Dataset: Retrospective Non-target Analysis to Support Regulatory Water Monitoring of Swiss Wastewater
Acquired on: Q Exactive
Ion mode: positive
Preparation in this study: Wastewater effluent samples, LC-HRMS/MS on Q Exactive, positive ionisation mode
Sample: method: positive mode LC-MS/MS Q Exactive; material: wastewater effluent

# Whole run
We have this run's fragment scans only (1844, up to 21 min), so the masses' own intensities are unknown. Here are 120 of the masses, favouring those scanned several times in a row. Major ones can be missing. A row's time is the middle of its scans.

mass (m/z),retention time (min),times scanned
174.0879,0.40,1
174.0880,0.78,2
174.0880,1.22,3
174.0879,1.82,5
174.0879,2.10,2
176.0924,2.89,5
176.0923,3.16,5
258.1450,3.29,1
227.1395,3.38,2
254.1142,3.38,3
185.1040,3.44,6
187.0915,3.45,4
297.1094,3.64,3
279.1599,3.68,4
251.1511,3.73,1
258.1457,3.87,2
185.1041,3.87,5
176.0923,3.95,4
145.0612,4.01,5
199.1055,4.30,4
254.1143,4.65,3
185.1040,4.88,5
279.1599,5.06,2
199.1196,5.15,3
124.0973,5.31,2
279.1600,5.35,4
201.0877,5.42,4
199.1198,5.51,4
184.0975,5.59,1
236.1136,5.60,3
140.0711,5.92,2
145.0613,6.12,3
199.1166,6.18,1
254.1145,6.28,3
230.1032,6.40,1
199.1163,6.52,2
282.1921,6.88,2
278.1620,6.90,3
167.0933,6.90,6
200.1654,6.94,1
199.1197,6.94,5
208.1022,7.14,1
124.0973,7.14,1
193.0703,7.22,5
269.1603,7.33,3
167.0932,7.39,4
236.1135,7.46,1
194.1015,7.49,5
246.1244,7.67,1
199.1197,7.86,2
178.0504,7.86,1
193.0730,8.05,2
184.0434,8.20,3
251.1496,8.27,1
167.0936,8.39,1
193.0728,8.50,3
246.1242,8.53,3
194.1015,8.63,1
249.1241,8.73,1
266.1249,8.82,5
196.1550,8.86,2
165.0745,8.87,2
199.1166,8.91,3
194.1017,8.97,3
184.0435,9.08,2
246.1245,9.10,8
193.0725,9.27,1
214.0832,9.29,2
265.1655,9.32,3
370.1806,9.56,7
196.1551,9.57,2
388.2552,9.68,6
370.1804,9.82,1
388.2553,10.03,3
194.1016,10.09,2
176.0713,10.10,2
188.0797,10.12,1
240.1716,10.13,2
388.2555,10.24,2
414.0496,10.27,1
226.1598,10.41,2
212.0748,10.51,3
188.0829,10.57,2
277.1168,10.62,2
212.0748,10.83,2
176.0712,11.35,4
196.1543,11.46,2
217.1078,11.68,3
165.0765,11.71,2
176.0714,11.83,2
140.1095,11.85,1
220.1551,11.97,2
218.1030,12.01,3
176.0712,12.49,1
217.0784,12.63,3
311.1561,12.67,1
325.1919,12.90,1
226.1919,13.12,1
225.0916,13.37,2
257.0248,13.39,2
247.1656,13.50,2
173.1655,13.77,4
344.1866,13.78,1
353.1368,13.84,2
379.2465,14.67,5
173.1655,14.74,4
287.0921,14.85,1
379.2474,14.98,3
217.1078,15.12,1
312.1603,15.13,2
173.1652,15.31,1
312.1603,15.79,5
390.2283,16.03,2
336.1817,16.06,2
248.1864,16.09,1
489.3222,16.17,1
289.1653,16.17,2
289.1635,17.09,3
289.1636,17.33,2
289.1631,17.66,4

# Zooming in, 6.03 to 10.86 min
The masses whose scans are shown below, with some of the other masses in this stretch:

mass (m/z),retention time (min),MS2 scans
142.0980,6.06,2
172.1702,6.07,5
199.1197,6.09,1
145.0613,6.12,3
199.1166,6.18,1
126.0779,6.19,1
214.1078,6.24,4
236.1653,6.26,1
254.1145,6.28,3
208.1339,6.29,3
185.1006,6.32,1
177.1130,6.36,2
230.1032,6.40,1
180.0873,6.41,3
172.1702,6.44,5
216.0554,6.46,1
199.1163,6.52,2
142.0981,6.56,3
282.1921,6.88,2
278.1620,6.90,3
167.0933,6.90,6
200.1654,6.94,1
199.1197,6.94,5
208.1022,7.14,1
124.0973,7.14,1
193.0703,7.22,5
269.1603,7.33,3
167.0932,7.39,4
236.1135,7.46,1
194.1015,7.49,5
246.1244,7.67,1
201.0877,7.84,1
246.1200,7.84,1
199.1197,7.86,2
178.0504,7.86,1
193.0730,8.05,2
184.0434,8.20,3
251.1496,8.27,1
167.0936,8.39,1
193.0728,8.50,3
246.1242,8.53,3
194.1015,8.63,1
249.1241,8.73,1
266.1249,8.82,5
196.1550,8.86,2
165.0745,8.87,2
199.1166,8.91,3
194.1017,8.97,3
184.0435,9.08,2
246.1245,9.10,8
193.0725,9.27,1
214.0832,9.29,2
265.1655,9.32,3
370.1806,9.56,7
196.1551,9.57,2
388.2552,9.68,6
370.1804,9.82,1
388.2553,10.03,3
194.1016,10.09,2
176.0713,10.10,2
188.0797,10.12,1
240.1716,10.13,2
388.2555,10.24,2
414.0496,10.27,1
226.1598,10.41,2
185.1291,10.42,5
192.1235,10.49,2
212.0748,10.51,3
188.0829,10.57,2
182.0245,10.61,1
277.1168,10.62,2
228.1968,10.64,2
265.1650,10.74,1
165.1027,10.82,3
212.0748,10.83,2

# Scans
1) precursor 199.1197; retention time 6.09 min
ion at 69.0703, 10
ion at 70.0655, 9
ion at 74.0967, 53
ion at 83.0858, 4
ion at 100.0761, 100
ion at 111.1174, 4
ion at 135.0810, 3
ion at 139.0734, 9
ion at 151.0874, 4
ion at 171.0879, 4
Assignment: C8H15N4O2+; most likely C8H14N4O2 as [M+H]+. No structure assigned. Estimated probability 0.87.
Peaks:
  69.0703 = C5H9+
  70.0655 = C4H8N+
  74.0967 = C4H12N+
  100.0761 = C5H10NO+ loss of C3H5N3O

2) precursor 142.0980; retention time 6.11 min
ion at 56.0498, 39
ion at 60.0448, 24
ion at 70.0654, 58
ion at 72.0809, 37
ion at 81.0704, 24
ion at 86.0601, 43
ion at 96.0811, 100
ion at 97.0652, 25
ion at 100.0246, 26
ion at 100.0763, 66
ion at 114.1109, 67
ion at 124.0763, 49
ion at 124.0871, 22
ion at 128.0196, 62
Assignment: C6H12N3O+; most likely C6H11N3O as [M+H]+. No structure assigned.

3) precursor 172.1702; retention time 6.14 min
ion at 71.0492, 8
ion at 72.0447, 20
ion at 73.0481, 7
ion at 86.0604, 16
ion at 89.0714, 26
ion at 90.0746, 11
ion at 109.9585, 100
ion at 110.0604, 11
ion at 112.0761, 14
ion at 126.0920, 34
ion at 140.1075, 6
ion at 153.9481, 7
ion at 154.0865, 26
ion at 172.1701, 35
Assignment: Best ion formula, uncertain: C10H22NO+. Some main peaks are unassigned, so the spectrum may be mixed.

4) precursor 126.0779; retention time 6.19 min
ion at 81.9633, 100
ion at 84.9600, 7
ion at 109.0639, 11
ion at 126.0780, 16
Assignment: Best ion formula, uncertain: C4H8N5+. The call may need more than this one scan. Some main peaks are unassigned, so the spectrum may be mixed.

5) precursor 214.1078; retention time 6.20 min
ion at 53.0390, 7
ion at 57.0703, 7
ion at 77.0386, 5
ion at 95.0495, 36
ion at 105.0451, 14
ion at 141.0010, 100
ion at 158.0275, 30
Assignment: Best ion formula, uncertain: C10H16NO4+. The call may need more than this one scan. Some main peaks are unassigned, so the spectrum may be mixed.

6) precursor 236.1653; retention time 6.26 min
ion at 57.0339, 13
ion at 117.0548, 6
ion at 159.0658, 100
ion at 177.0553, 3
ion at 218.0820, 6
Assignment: Fragments with one fitting formula: 57.0339 C3H5O+.

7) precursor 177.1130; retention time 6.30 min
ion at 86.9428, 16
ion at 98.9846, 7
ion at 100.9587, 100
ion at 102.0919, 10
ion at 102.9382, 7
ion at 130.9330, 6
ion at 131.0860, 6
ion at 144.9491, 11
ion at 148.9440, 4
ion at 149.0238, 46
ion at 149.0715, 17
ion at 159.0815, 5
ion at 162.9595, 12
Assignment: Fragments with one fitting formula: 102.0919 C5H12NO+.

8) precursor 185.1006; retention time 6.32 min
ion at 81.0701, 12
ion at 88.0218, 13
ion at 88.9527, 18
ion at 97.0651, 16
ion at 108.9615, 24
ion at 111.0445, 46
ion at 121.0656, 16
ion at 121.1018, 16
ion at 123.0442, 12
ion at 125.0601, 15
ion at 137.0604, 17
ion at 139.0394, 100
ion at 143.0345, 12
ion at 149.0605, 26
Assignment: Fragments with one fitting formula: 121.1018 C9H13+, 97.0651 C6H9O+, 81.0701 C6H9+.

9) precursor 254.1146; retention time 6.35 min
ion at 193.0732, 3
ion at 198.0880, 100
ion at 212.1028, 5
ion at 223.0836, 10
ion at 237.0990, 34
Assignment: Best ion formula, uncertain: C11H16N3O4+. This scan alone may not settle the call. Estimated probability 0.83.
Peaks:
  198.0880 = C8H12N3O3+ loss of C3H4O
  212.1028 = C9H14N3O3+ loss of C2H2O

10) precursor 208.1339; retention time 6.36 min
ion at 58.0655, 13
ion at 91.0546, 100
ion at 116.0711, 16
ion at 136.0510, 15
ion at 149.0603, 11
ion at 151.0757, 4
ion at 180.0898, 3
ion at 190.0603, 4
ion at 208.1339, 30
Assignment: C12H18NO2+; most likely C12H18NO2 as [M]+. No structure assigned. Estimated probability 0.77.
Peaks:
  58.0655 = C3H8N+
  91.0546 = C7H7+
  116.0711 = C5H10NO2+ loss of C7H8
  149.0603 = C9H9O2+ loss of C3H9N
  151.0757 = C9H11O2+ loss of C3H7N
  208.1339 = C12H18NO2+ precursor
Chance of each structure for C12H18NO2 [M]+:
  CC(=O)OC[N+](C)(C)Cc1ccccc1 (in silico) 18%
  not listed 82%

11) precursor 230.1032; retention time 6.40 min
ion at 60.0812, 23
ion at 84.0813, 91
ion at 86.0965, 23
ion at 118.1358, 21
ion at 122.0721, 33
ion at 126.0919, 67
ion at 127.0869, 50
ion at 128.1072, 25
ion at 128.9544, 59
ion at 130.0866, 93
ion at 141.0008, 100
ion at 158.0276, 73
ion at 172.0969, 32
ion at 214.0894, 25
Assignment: Best ion formula, uncertain: C10H16NO5+. Estimated probability 0.57.
Peaks:
  60.0812 = C3H10N+
  84.0813 = C5H10N+
  86.0965 = C5H12N+
  122.0721 = C8H10O+•
  126.0919 = C7H12NO+
  128.1072 = C7H14NO+
  130.0866 = C6H12NO2+
  172.0969 = C8H14NO3+ loss of C2H2O2

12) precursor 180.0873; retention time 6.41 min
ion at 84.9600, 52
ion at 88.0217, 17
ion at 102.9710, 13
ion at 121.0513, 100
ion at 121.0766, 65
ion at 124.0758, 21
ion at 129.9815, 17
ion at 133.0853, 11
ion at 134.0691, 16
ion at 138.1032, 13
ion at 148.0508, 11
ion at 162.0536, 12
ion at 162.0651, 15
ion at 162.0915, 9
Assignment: Fragments with one fitting formula: 121.0513 C5H5N4+.

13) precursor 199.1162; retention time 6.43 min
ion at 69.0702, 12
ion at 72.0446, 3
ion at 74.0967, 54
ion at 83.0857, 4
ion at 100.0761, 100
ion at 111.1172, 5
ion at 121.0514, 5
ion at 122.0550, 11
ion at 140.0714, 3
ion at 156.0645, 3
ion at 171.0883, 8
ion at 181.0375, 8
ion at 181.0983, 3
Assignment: Fragments with one fitting formula: 111.1172 C8H15+, 100.0761 C5H10NO+, 74.0967 C4H12N+, 69.0702 C5H9+.

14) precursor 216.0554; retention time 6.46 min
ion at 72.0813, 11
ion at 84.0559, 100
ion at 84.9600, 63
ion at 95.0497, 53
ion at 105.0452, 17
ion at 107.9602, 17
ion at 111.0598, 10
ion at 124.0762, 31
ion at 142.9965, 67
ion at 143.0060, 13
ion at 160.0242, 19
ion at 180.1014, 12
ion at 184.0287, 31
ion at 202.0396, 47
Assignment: Precursor loses CH4O to 184.0287. Fragments with one fitting formula: 124.0762 C7H10NO+, 105.0452 C6H5N2+, 95.0497 C6H7O+, 84.0559 C3H6N3+, 72.0813 C4H10N+.

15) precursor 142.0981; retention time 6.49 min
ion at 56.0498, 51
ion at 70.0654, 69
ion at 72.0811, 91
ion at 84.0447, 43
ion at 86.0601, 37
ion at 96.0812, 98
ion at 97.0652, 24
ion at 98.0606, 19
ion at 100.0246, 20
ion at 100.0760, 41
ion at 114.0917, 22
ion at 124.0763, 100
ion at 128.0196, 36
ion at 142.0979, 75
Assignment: C6H12N3O+; most likely C6H11N3O as [M+H]+. No structure assigned.

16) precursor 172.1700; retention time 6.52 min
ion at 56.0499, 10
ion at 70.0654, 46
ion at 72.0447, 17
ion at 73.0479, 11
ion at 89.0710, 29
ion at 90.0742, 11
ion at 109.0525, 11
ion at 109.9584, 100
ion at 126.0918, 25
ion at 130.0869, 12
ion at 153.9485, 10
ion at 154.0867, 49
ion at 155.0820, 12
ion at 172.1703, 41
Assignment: Best ion formula, uncertain: C10H22NO+. Some main peaks are unassigned, so the spectrum may be mixed.

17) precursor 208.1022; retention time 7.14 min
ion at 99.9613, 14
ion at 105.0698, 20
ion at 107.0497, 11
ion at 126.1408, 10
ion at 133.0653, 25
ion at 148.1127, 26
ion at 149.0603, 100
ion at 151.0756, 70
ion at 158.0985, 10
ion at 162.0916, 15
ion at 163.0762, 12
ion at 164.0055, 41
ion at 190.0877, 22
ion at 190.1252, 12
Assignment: Fragments with one fitting formula: 148.1127 C10H14N+.

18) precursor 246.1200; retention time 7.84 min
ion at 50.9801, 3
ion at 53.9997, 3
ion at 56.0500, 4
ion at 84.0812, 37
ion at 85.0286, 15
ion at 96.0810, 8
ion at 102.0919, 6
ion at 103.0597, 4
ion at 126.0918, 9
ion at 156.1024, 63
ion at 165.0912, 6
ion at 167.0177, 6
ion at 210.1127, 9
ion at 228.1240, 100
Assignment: Fragments with one fitting formula: 156.1024 C8H14NO2+, 126.0918 C7H12NO+, 102.0919 C5H12NO+, 96.0810 C6H10N+, 85.0286 C4H5O2+, 84.0812 C5H10N+.

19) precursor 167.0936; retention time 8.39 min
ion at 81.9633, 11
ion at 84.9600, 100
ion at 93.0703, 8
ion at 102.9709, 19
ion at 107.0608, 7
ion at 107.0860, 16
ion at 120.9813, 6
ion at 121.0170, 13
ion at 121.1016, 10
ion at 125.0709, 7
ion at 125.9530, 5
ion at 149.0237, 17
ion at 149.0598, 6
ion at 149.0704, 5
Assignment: Fragments with one fitting formula: 125.0709 C6H9N2O+, 121.1016 C9H13+, 107.0860 C8H11+, 107.0608 C6H7N2+, 93.0703 C7H9+.

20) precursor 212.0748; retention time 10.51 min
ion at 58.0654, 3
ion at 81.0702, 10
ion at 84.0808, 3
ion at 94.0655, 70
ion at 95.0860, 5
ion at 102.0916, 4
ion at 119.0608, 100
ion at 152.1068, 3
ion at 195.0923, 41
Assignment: Best ion formula, uncertain: C10H14NO2S+. The call may need more than this one scan.

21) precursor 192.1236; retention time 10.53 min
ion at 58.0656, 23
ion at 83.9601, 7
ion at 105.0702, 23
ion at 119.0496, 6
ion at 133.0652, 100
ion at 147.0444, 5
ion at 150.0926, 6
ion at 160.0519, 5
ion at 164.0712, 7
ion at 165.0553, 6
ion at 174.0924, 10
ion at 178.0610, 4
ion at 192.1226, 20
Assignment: Best ion formula, uncertain: C8H18NO4+. The call may need more than this one scan.

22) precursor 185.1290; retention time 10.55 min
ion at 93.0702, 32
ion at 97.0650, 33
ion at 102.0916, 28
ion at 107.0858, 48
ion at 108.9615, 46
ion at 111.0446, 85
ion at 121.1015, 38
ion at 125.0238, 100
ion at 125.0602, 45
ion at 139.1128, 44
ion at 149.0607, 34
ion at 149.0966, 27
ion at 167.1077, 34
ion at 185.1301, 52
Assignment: Best ion formula, uncertain: C9H17N2O2+. The call may need more than this one scan. Estimated probability 0.74.
Peaks:
  93.0702 = C7H9+ loss of C2H8N2O2
  97.0650 = C6H9O+ loss of C3H8N2O
  102.0916 = C5H12NO+ loss of C4H5NO
  107.0858 = C8H11+ loss of CH6N2O2
  111.0446 = C6H7O2+ loss of C3H10N2
  125.0602 = C7H9O2+ loss of C2H8N2
  185.1301 = C9H17N2O2+ precursor

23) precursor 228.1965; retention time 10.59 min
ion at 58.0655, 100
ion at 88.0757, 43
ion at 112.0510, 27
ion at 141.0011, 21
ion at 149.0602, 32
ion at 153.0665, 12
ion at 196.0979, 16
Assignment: Best ion formula, uncertain: C13H26NO2+. Estimated probability 0.59.
Peaks:
  58.0655 = C3H8N+
  88.0757 = C4H10NO+

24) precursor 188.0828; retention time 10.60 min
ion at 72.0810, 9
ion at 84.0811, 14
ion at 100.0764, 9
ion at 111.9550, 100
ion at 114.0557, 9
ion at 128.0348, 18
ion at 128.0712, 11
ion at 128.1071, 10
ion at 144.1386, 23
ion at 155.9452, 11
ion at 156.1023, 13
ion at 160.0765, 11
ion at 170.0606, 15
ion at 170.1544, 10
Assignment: Fragments with one fitting formula: 128.1071 C7H14NO+, 100.0764 C5H10NO+, 84.0811 C5H10N+, 72.0810 C4H10N+.

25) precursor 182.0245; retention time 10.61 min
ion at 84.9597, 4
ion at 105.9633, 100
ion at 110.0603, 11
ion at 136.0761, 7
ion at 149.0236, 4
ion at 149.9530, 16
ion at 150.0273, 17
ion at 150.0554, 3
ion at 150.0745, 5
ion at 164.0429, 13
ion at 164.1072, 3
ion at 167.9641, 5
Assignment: Unassigned.

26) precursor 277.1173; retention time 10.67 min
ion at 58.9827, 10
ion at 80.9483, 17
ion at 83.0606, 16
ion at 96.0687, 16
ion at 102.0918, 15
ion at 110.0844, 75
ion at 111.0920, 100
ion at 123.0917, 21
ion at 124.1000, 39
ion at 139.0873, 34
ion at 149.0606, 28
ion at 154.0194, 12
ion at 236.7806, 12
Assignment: Fragments with one fitting formula: 139.0873 C7H11N2O+, 123.0917 C7H11N2+, 111.0920 C6H11N2+, 102.0918 C5H12NO+, 83.0606 C4H7N2+.

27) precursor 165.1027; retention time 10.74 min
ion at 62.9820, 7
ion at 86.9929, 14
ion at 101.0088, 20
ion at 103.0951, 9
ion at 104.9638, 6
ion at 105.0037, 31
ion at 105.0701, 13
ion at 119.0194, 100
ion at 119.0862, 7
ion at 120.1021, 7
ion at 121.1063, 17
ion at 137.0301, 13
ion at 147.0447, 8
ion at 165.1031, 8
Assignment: Best ion formula, uncertain: C9H13N2O+. The call may need more than this one scan.

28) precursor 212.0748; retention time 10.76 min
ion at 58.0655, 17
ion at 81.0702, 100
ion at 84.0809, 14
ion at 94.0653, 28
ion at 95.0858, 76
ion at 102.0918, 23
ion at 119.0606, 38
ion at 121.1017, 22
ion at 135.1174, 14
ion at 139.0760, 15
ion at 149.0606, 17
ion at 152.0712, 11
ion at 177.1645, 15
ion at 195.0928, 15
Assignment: Fragments with one fitting formula: 152.0712 C8H10NO2+, 139.0760 C8H11O2+, 121.1017 C9H13+, 95.0858 C7H11+, 94.0653 C6H8N+, 84.0809 C5H10N+, 81.0702 C6H9+, 58.0655 C3H8N+.

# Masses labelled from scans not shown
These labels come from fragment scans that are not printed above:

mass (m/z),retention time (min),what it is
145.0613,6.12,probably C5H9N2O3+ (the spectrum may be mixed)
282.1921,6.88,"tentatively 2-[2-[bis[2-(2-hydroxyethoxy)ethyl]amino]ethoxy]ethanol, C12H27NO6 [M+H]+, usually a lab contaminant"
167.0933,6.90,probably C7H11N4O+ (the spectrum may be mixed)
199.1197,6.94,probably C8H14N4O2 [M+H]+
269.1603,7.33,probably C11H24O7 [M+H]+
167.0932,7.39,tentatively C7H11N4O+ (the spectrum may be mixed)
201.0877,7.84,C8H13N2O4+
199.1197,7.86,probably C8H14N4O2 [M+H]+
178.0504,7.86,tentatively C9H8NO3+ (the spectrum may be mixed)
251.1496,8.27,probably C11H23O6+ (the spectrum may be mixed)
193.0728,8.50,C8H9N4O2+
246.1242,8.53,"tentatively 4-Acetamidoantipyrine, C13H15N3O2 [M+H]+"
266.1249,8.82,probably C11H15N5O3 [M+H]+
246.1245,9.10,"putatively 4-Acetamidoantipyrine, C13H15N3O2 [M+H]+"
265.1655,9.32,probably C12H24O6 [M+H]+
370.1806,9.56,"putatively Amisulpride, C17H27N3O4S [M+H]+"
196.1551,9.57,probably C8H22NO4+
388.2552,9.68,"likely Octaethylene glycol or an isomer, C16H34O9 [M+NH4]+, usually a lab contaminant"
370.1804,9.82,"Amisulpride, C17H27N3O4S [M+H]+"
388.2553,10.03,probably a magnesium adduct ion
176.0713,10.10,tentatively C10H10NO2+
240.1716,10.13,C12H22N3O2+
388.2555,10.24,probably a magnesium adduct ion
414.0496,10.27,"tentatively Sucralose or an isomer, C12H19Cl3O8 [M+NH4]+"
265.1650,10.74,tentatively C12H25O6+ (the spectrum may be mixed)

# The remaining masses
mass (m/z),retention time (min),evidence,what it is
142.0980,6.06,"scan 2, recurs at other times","probably C6H11N3O [M+H]+ (perhaps background, or a peak's tail)"
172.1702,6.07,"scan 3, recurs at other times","tentatively C10H22NO+ (the spectrum may be mixed) (perhaps background, or a peak's tail)"
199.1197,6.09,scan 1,probably C8H14N4O2 [M+H]+
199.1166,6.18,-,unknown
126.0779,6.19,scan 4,tentatively C4H8N5+ (the spectrum may be mixed)
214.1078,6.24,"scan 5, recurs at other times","tentatively C10H16NO4+ (the spectrum may be mixed) (perhaps background, or a peak's tail)"
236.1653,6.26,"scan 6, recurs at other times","unknown (perhaps background, or a peak's tail)"
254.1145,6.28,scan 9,tentatively C11H16N3O4+
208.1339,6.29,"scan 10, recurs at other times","probably C12H18NO2 [M]+ (perhaps background, or a peak's tail)"
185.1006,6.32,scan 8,unknown
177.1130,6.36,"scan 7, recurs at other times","unknown (perhaps background, or a peak's tail)"
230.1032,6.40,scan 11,tentatively C10H16NO5+
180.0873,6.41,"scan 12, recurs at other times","unknown (perhaps background, or a peak's tail)"
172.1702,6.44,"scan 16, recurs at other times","tentatively C10H22NO+ (the spectrum may be mixed) (perhaps background, or a peak's tail)"
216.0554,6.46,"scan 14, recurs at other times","unknown (perhaps background, or a peak's tail)"
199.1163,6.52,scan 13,unknown
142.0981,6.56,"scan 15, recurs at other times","probably C6H11N3O [M+H]+ (perhaps background, or a peak's tail)"
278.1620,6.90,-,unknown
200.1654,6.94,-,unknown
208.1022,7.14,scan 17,unknown
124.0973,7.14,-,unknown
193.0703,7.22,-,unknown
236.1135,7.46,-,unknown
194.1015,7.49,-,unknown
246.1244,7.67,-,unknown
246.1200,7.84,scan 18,unknown
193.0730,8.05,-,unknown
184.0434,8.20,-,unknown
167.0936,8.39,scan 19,unknown
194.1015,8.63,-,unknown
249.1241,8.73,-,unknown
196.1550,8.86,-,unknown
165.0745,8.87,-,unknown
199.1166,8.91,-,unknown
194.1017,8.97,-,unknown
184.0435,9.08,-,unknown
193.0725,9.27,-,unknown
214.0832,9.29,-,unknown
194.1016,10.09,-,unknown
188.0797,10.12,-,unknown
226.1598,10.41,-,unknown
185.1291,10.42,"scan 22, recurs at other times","tentatively C9H17N2O2+ (perhaps background, or a peak's tail)"
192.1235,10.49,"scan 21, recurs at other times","tentatively C8H18NO4+ (perhaps background, or a peak's tail)"
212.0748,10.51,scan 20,tentatively C10H14NO2S+
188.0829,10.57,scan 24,unknown
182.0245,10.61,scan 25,unknown
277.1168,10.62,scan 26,unknown
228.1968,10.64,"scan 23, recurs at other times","tentatively C13H26NO2+ (perhaps background, or a peak's tail)"
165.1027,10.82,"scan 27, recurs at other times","tentatively C9H13N2O+ (perhaps background, or a peak's tail)"
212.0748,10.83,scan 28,unknown